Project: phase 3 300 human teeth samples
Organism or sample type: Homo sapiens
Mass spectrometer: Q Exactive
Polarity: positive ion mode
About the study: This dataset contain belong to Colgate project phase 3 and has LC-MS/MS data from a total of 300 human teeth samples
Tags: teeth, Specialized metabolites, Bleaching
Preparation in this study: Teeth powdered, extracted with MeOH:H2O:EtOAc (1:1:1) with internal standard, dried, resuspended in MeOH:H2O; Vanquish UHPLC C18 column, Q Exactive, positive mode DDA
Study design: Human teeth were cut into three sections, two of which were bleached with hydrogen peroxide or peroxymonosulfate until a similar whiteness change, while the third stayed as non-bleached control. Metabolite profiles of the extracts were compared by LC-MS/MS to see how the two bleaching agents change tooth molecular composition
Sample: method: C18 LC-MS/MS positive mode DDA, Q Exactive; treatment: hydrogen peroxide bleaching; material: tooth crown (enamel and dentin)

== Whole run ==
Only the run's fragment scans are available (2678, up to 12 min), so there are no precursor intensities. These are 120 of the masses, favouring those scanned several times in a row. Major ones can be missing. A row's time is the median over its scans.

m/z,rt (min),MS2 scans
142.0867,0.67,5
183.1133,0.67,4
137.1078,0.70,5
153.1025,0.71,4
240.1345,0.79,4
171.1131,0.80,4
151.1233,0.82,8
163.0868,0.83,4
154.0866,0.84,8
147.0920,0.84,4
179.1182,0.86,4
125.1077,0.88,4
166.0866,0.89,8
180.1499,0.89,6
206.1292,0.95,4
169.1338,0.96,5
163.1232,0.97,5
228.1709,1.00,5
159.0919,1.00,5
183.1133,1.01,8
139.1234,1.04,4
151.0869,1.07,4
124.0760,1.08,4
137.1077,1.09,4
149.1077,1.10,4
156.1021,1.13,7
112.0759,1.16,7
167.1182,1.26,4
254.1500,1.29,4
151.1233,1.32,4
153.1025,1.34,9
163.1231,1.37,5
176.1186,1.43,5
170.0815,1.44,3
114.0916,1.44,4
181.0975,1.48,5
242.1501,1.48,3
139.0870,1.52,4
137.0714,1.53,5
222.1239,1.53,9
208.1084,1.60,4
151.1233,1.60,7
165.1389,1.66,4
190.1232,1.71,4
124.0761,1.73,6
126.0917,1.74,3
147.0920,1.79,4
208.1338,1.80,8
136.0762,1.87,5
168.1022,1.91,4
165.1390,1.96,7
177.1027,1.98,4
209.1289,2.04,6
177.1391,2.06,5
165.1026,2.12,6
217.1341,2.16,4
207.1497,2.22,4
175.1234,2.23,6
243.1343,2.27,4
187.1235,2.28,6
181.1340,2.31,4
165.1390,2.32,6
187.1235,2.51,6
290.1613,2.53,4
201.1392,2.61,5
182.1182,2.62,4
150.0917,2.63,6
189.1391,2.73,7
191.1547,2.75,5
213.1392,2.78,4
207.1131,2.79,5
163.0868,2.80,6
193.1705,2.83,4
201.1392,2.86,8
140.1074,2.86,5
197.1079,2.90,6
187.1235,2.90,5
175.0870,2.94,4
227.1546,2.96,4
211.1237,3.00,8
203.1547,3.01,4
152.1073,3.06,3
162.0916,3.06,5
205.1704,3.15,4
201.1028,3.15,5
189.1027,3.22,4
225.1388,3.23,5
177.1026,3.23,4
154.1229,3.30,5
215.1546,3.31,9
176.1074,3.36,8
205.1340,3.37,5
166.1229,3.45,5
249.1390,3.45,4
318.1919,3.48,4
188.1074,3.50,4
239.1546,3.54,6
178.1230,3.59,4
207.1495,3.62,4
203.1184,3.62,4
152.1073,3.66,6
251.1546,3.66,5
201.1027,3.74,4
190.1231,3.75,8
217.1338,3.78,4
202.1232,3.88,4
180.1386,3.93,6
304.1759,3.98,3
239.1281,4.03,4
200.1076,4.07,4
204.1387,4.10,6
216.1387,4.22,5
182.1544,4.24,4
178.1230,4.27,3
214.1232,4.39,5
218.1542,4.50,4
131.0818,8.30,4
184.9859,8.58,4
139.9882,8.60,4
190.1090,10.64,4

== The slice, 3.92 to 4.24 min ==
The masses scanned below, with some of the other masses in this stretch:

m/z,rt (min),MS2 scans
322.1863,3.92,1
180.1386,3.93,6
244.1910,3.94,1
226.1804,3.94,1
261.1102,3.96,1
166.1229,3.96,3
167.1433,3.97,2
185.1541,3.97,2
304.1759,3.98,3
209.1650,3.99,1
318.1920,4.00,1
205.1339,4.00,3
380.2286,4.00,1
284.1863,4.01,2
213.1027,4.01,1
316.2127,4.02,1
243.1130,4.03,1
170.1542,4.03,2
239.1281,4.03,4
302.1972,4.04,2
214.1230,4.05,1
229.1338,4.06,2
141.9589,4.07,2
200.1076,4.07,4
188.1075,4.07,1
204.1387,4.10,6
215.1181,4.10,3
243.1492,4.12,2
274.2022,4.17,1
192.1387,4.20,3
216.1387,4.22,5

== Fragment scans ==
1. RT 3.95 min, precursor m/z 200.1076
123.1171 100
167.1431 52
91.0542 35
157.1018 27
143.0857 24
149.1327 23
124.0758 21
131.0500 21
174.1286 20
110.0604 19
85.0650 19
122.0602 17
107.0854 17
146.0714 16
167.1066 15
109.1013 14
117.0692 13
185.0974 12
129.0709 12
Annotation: Composition C13H14NO+; not identified further. A better scan would help confirm this.

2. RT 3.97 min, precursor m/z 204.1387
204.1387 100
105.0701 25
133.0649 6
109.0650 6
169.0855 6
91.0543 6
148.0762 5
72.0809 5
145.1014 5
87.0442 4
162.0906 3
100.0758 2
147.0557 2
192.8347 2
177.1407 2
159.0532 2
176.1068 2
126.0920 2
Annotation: Composition C13H18NO+; not identified further.
Peaks:
204.1387 = precursor
176.1068 = C11H14NO+ (C2H4 lost)
148.0762 = C9H10NO+ (C4H8 lost)
145.1014 = C11H13+ (C2H5NO lost)
133.0649 = C9H9O+ (C4H9N lost)
126.0920 = C7H12NO+ (C6H6 lost)
109.0650 = C7H9O+ (C6H9N lost)
105.0701 = C8H9+ (C5H9NO lost)
100.0758 = C5H10NO+
91.0543 = C7H7+
72.0809 = C4H10N+

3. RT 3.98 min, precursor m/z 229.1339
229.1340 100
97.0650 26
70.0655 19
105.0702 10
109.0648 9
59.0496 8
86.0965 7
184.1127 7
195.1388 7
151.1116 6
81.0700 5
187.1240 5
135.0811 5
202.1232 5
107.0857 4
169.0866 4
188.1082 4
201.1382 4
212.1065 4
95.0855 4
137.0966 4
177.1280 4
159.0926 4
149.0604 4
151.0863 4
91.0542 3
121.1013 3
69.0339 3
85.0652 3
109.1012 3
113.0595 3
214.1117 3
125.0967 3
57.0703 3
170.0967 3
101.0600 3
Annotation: Composition C14H17N2O+; not identified further.
Peaks:
229.1340 = precursor
212.1065 = C14H14NO+ (NH3 lost)
202.1232 = C13H16NO+ (HCN lost)
201.1382 = C13H17N2+ (CO lost)
188.1082 = C12H14NO+ (C2H3N lost)
187.1240 = C12H15N2+ (C2H2O lost)
184.1127 = C13H14N+ (CH3NO lost)
170.0967 = C12H12N+ (C2H5NO lost)
159.0926 = C10H11N2+ (C4H6O lost)
151.1116 = C10H15O+ (C4H2N2 lost)
151.0863 = C8H11N2O+ (C6H6 lost)
137.0966 = C9H13O+ (C5H4N2 lost)
135.0811 = C9H11O+ (C5H6N2 lost)
125.0967 = C8H13O+
121.1013 = C9H13+
109.1012 = C8H13+
109.0648 = C7H9O+
107.0857 = C8H11+
105.0702 = C8H9+
97.0650 = C6H9O+
95.0855 = C7H11+
91.0542 = C7H7+
86.0965 = C5H12N+
85.0652 = C5H9O+
81.0700 = C6H9+
70.0655 = C4H8N+
69.0339 = C4H5O+
59.0496 = C3H7O+
57.0703 = C4H9+

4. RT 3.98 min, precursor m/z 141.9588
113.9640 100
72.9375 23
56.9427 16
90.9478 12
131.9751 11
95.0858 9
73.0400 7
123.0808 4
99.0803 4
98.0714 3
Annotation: Reads as iron adduct ion (FeC3H4NO2+).

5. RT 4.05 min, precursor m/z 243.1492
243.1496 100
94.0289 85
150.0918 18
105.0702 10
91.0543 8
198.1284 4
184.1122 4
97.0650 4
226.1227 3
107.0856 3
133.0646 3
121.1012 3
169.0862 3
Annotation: Ion C15H19N2O+, likely [M+H]+ of C15H18N2O; structure open.
Peaks:
243.1496 = precursor
198.1284 = C14H16N+ (CH3NO lost)
184.1122 = C13H14N+ (C2H5NO lost)
150.0918 = C9H12NO+ (C6H7N lost)
105.0702 = C8H9+
97.0650 = C6H9O+
94.0289 = C5H4NO+
91.0543 = C7H7+

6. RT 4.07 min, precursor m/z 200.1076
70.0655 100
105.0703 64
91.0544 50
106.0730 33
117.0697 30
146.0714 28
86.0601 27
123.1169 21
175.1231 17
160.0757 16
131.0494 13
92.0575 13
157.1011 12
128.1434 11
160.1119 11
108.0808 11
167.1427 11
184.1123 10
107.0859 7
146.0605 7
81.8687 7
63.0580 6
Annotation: Ion C13H14NO+, likely [M+H]+ of C13H13NO; structure open. A better scan would help confirm this.
Peaks:
160.0757 = C10H10NO+ (C3H4 lost)
157.1011 = C12H13+ (HNCO lost)
146.0605 = C9H8NO+ (C4H6 lost)
131.0494 = C9H7O+ (C4H7N lost)
117.0697 = C9H9+ (C4H5NO lost)
108.0808 = C7H10N+ (C6H4O lost)
107.0859 = C8H11+ (C5H3NO lost)
105.0703 = C8H9+ (C5H5NO lost)
91.0544 = C7H7+
86.0601 = C4H8NO+
70.0655 = C4H8N+
Ranked candidates for C13H13NO [M+H]+:
30% 3-phenyl-1-(1H-pyrrol-2-yl)propan-1-one, O=C(CCc1ccccc1)c1ccc[nH]1
4% 3-Phenyl-1-(pyrrol-1-yl)propan-1-one, O=C(CCc1ccccc1)n1cccc1
66% other

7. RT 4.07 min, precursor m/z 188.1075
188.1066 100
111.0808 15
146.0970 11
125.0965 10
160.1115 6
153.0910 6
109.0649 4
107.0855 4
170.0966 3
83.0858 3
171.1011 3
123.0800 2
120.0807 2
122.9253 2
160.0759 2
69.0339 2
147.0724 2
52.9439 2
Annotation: Ion formula probably C12H14NO+.
Peaks:
188.1066 = precursor
170.0966 = C12H12N+ (H2O lost)
160.1115 = C11H14N+ (CO lost)
160.0759 = C10H10NO+ (C2H4 lost)
146.0970 = C10H12N+ (C2H2O lost)
123.0800 = C8H11O+ (C4H3N lost)
120.0807 = C8H10N+ (C4H4O lost)
111.0808 = C7H11O+ (C5H3N lost)
109.0649 = C7H9O+ (C5H5N lost)
107.0855 = C8H11+ (C4H3NO lost)
83.0858 = C6H11+
69.0339 = C4H5O+

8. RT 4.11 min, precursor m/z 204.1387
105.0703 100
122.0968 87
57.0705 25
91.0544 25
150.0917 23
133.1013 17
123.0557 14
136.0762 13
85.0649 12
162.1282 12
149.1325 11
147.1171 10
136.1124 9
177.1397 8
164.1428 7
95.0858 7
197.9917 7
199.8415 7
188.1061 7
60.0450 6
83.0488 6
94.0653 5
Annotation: Composition C13H18NO+; not identified further.
Peaks:
162.1282 = C11H16N+ (C2H2O lost)
150.0917 = C9H12NO+ (C4H6 lost)
149.1325 = C11H17+ (C2HNO lost)
147.1171 = C11H15+ (C2H3NO lost)
136.1124 = C9H14N+ (C4H4O lost)
136.0762 = C8H10NO+ (C5H8 lost)
133.1013 = C10H13+ (C3H5NO lost)
122.0968 = C8H12N+ (C5H6O lost)
105.0703 = C8H9+ (C5H9NO lost)
95.0858 = C7H11+
94.0653 = C6H8N+
91.0544 = C7H7+
85.0649 = C5H9O+
83.0488 = C5H7O+
60.0450 = C2H6NO+
57.0705 = C4H9+

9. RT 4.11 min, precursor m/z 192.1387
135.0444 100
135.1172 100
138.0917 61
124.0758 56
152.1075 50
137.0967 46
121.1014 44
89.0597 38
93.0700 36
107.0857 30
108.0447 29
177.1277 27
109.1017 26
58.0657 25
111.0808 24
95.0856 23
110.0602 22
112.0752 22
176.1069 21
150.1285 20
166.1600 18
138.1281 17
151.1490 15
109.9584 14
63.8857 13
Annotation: Ion C12H18NO+, likely [M+H]+ of C12H17NO; structure open. A better scan would help confirm this.
Peaks:
176.1069 = C11H14NO+ (CH4 lost)
152.1075 = C9H14NO+ (C3H4 lost)
150.1285 = C10H16N+ (C2H2O lost)
138.1281 = C9H16N+ (C3H2O lost)
138.0917 = C8H12NO+ (C4H6 lost)
137.0967 = C9H13O+ (C3H5N lost)
135.1172 = C10H15+ (C2H3NO lost)
124.0758 = C7H10NO+ (C5H8 lost)
121.1014 = C9H13+ (C3H5NO lost)
112.0752 = C6H10NO+ (C6H8 lost)
111.0808 = C7H11O+ (C5H7N lost)
110.0602 = C6H8NO+ (C6H10 lost)
109.1017 = C8H13+ (C4H5NO lost)
108.0447 = C6H6NO+ (C6H12 lost)
107.0857 = C8H11+ (C4H7NO lost)
95.0856 = C7H11+ (C5H7NO lost)
93.0700 = C7H9+ (C5H9NO lost)
58.0657 = C3H8N+

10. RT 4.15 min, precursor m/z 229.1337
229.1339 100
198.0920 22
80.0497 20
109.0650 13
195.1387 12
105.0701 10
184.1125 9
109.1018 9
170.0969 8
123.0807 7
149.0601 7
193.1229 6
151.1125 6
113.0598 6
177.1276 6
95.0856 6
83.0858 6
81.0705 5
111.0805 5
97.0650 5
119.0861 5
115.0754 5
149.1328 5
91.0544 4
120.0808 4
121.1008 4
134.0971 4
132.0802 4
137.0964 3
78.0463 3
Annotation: Ion C14H17N2O+, likely [M+H]+ of C14H16N2O; structure open.
Peaks:
229.1339 = precursor
198.0920 = C13H12NO+ (CH5N lost)
184.1125 = C13H14N+ (CH3NO lost)
170.0969 = C12H12N+ (C2H5NO lost)
151.1125 = C10H15O+ (C4H2N2 lost)
137.0964 = C9H13O+ (C5H4N2 lost)
134.0971 = C9H12N+ (C5H5NO lost)
132.0802 = C9H10N+ (C5H7NO lost)
123.0807 = C8H11O+
121.1008 = C9H13+
120.0808 = C8H10N+
119.0861 = C9H11+
111.0805 = C7H11O+
109.1018 = C8H13+
109.0650 = C7H9O+
105.0701 = C8H9+
97.0650 = C6H9O+
95.0856 = C7H11+
91.0544 = C7H7+
83.0858 = C6H11+
81.0705 = C6H9+
80.0497 = C5H6N+
78.0463 = C6H6+•

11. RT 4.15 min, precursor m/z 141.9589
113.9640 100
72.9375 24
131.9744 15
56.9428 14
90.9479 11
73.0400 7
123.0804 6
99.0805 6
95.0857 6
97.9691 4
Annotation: Reads as iron adduct ion (FeC3H4NO2+).

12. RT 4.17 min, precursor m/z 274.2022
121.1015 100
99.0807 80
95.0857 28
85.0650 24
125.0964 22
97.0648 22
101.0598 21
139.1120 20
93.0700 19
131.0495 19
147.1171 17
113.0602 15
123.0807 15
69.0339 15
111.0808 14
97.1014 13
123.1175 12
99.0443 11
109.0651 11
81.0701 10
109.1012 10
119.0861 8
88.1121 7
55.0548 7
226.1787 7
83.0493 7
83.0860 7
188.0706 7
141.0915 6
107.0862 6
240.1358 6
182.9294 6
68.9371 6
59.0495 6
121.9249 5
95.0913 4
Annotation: Ion C14H28NO4+, likely [M+NH4]+ of C14H24O4; structure open.
Peaks:
147.1171 = C11H15+
141.0915 = C8H13O2+
139.1120 = C9H15O+
131.0495 = C9H7O+
125.0964 = C8H13O+
123.1175 = C9H15+
123.0807 = C8H11O+
121.1015 = C9H13+
119.0861 = C9H11+
113.0602 = C6H9O2+
111.0808 = C7H11O+
109.1012 = C8H13+
109.0651 = C7H9O+
107.0862 = C8H11+
101.0598 = C5H9O2+
99.0807 = C6H11O+
99.0443 = C5H7O2+
97.1014 = C7H13+
97.0648 = C6H9O+
95.0857 = C7H11+
93.0700 = C7H9+
85.0650 = C5H9O+
83.0860 = C6H11+
83.0493 = C5H7O+
81.0701 = C6H9+
69.0339 = C4H5O+
59.0495 = C3H7O+
55.0548 = C4H7+

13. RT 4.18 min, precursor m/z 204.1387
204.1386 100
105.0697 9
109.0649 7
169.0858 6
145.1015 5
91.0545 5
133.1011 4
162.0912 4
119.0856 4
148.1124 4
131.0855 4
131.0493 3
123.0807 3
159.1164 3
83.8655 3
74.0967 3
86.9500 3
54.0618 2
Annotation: Ion formula probably C13H18NO+.
Peaks:
204.1386 = precursor
162.0912 = C10H12NO+ (C3H6 lost)
159.1164 = C12H15+ (CH3NO lost)
148.1124 = C10H14N+ (C3H4O lost)
145.1015 = C11H13+ (C2H5NO lost)
133.1011 = C10H13+ (C3H5NO lost)
131.0855 = C10H11+ (C3H7NO lost)
131.0493 = C9H7O+ (C4H11N lost)
123.0807 = C8H11O+ (C5H7N lost)
119.0856 = C9H11+ (C4H7NO lost)
109.0649 = C7H9O+ (C6H9N lost)
105.0697 = C8H9+ (C5H9NO lost)
91.0545 = C7H7+
74.0967 = C4H12N+

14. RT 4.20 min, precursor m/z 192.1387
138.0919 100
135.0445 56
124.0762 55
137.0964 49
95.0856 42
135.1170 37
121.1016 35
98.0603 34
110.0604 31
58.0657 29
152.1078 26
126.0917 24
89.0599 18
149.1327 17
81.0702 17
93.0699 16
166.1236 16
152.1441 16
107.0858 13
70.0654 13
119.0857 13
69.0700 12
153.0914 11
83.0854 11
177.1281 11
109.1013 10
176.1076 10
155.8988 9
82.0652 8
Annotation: Ion C12H18NO+, likely [M+H]+ of C12H17NO; structure open. A better scan would help confirm this.
Peaks:
176.1076 = C11H14NO+ (CH4 lost)
166.1236 = C10H16NO+ (C2H2 lost)
152.1078 = C9H14NO+ (C3H4 lost)
149.1327 = C11H17+ (HNCO lost)
138.0919 = C8H12NO+ (C4H6 lost)
137.0964 = C9H13O+ (C3H5N lost)
135.1170 = C10H15+ (C2H3NO lost)
126.0917 = C7H12NO+ (C5H6 lost)
124.0762 = C7H10NO+ (C5H8 lost)
121.1016 = C9H13+ (C3H5NO lost)
119.0857 = C9H11+ (C3H7NO lost)
110.0604 = C6H8NO+ (C6H10 lost)
109.1013 = C8H13+ (C4H5NO lost)
107.0858 = C8H11+ (C4H7NO lost)
98.0603 = C5H8NO+ (C7H10 lost)
95.0856 = C7H11+ (C5H7NO lost)
93.0699 = C7H9+ (C5H9NO lost)
83.0854 = C6H11+
82.0652 = C5H8N+
81.0702 = C6H9+
70.0654 = C4H8N+
69.0700 = C5H9+
58.0657 = C3H8N+

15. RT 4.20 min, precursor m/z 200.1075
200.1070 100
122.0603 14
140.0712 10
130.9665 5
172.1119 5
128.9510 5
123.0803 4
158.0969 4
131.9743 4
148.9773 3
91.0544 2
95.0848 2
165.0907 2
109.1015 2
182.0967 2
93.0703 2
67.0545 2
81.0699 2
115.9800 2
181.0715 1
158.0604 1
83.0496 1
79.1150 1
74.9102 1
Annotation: Ion C13H14NO+, likely [M+H]+ of C13H13NO; structure open. A better scan would help confirm this.
Peaks:
200.1070 = precursor
182.0967 = C13H12N+ (H2O lost)
172.1119 = C12H14N+ (CO lost)
158.0969 = C11H12N+ (C2H2O lost)
158.0604 = C10H8NO+ (C3H6 lost)
123.0803 = C8H11O+ (C5H3N lost)
122.0603 = C7H8NO+ (C6H6 lost)
95.0848 = C7H11+
93.0703 = C7H9+
91.0544 = C7H7+
83.0496 = C5H7O+
81.0699 = C6H9+
67.0545 = C5H7+

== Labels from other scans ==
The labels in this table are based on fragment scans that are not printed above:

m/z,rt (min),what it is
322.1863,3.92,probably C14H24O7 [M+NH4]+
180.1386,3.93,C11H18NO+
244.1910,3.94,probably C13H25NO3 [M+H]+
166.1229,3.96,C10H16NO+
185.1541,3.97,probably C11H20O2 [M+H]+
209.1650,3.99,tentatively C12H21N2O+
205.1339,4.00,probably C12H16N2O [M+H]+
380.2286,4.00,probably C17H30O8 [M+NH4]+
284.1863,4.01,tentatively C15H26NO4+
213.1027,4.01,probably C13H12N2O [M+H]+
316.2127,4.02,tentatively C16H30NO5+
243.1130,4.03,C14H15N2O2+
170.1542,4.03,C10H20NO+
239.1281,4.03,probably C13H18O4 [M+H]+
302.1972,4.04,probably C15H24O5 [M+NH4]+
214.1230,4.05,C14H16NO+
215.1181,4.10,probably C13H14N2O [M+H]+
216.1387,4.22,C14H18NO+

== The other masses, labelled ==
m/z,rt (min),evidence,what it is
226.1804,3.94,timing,probably [M+H-H2O]+ of the molecule that gives 244.1910 (C13H25NO3)
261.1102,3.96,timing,probably [M+Na]+ of the molecule that gives 239.1281 (C13H18O4)
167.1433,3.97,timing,probably [M+H-H2O]+ of the molecule that gives 185.1541 (C11H20O2)
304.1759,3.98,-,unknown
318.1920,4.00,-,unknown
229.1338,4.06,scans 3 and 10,probably C14H16N2O [M+H]+
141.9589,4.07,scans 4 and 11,probably an iron adduct ion
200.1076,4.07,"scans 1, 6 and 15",probably C13H13NO [M+H]+
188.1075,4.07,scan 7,tentatively C12H14NO+
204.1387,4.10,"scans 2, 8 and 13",C13H18NO+
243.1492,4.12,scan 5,probably C15H18N2O [M+H]+
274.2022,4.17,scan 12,probably C14H24O4 [M+NH4]+
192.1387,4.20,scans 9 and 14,probably C12H17NO [M+H]+

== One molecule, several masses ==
- At 3.94 min, 2 masses probably come from one molecule, C13H25NO3: 244.1910 [M+H]+ and 226.1804 [M+H-H2O]+.
- At 3.97 min, 2 masses probably come from one molecule, C11H20O2: 185.1541 [M+H]+ and 167.1433 [M+H-H2O]+.
- At 4.03 min, 2 masses probably come from one molecule, C13H18O4: 239.1281 [M+H]+ and 261.1102 [M+Na]+.